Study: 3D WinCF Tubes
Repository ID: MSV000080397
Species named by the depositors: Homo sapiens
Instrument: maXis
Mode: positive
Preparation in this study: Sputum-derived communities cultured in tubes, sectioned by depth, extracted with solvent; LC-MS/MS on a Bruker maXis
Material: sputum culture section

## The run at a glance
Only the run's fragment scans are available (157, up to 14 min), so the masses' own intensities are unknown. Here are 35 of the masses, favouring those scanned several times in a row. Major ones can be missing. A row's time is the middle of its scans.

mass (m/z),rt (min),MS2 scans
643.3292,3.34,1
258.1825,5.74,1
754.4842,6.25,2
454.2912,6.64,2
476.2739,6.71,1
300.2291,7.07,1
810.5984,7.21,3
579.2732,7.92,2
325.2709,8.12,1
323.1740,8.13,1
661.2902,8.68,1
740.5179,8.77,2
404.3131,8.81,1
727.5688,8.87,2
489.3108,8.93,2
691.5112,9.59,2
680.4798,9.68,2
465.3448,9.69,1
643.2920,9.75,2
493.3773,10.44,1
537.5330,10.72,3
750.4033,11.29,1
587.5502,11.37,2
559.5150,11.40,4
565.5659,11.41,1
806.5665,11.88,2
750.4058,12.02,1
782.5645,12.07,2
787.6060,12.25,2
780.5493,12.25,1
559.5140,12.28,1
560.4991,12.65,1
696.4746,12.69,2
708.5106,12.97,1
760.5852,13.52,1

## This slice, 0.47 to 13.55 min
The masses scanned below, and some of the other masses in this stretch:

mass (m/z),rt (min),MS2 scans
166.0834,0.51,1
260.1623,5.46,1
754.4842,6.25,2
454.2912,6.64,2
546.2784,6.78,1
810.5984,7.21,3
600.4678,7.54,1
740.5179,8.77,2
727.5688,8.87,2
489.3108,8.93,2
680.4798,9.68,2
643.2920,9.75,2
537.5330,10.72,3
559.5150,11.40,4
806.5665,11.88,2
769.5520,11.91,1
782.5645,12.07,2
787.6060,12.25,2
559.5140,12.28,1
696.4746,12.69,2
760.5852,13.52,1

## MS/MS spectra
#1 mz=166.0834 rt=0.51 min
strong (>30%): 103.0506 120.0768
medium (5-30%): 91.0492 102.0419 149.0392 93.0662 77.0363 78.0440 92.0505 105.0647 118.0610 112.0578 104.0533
Mass differences fit CH2O2 to 120.0768. Formula candidates: C4H12N3O4+, score 0.16.

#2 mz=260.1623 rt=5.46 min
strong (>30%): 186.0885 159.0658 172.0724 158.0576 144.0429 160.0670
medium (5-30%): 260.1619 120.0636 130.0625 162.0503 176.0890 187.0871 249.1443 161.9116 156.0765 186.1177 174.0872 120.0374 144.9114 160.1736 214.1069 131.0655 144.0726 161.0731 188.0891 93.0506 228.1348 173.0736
Best ion formula, uncertain: C16H22NO2+. Some main peaks are unassigned, so the spectrum may be mixed.

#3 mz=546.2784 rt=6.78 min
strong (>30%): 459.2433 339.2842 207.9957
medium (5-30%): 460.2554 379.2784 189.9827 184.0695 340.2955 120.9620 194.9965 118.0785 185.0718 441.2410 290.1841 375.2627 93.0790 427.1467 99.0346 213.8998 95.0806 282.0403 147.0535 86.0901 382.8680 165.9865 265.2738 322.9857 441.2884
Best ion formula, uncertain: C24H46NNaO9P+.

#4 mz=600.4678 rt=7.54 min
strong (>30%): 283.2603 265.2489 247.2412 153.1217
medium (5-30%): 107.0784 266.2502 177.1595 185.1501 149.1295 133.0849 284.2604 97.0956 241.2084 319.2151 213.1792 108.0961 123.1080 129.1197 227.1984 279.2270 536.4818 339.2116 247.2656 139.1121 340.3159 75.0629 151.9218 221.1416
Ion formula C30H66NO10+; adduct and structure open. This scan alone may not settle the call. Some main peaks are unassigned, so the spectrum may be mixed.

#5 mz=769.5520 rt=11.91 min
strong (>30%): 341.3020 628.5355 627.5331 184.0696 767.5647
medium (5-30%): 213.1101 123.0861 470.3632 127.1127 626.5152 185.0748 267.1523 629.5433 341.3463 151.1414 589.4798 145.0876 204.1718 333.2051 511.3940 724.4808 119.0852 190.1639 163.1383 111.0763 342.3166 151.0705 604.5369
Mass differences fit C2H8NO4P to 628.5355. Low-mass fragments fit 119.0852 C9H11+.

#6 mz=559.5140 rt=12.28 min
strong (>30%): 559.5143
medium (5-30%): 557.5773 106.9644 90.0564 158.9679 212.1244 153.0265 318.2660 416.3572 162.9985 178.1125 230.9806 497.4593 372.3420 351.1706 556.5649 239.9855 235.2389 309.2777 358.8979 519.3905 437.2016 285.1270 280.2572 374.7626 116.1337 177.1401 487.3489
Best ion formula, uncertain: C34H68N2NaO2+. This ion alone may not settle the call. Some main peaks are unassigned, so the spectrum may be mixed.

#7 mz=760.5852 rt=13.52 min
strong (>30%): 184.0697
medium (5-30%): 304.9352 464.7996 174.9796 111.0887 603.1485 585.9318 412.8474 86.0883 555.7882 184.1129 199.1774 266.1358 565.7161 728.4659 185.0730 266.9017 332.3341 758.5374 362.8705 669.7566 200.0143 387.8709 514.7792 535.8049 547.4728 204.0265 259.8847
Ion formula C42H83NO8P+; adduct and structure open.

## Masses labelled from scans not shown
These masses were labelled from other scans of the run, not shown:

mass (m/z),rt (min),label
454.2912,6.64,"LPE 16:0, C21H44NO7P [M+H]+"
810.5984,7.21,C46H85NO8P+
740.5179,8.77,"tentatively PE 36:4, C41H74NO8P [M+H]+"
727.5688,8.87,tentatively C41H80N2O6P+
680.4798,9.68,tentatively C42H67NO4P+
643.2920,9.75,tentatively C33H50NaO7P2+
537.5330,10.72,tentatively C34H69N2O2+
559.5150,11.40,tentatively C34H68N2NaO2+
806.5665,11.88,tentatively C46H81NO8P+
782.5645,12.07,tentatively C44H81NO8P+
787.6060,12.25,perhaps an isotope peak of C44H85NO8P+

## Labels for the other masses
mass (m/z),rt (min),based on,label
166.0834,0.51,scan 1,unknown
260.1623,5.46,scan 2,tentatively C16H22NO2+ (the spectrum may be mixed)
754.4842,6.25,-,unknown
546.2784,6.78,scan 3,tentatively C24H46NNaO9P+
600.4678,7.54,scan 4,probably C30H66NO10+ (the spectrum may be mixed)
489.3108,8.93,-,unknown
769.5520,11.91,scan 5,unknown
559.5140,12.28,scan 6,tentatively C34H68N2NaO2+ (the spectrum may be mixed)
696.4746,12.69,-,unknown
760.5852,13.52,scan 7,probably C42H83NO8P+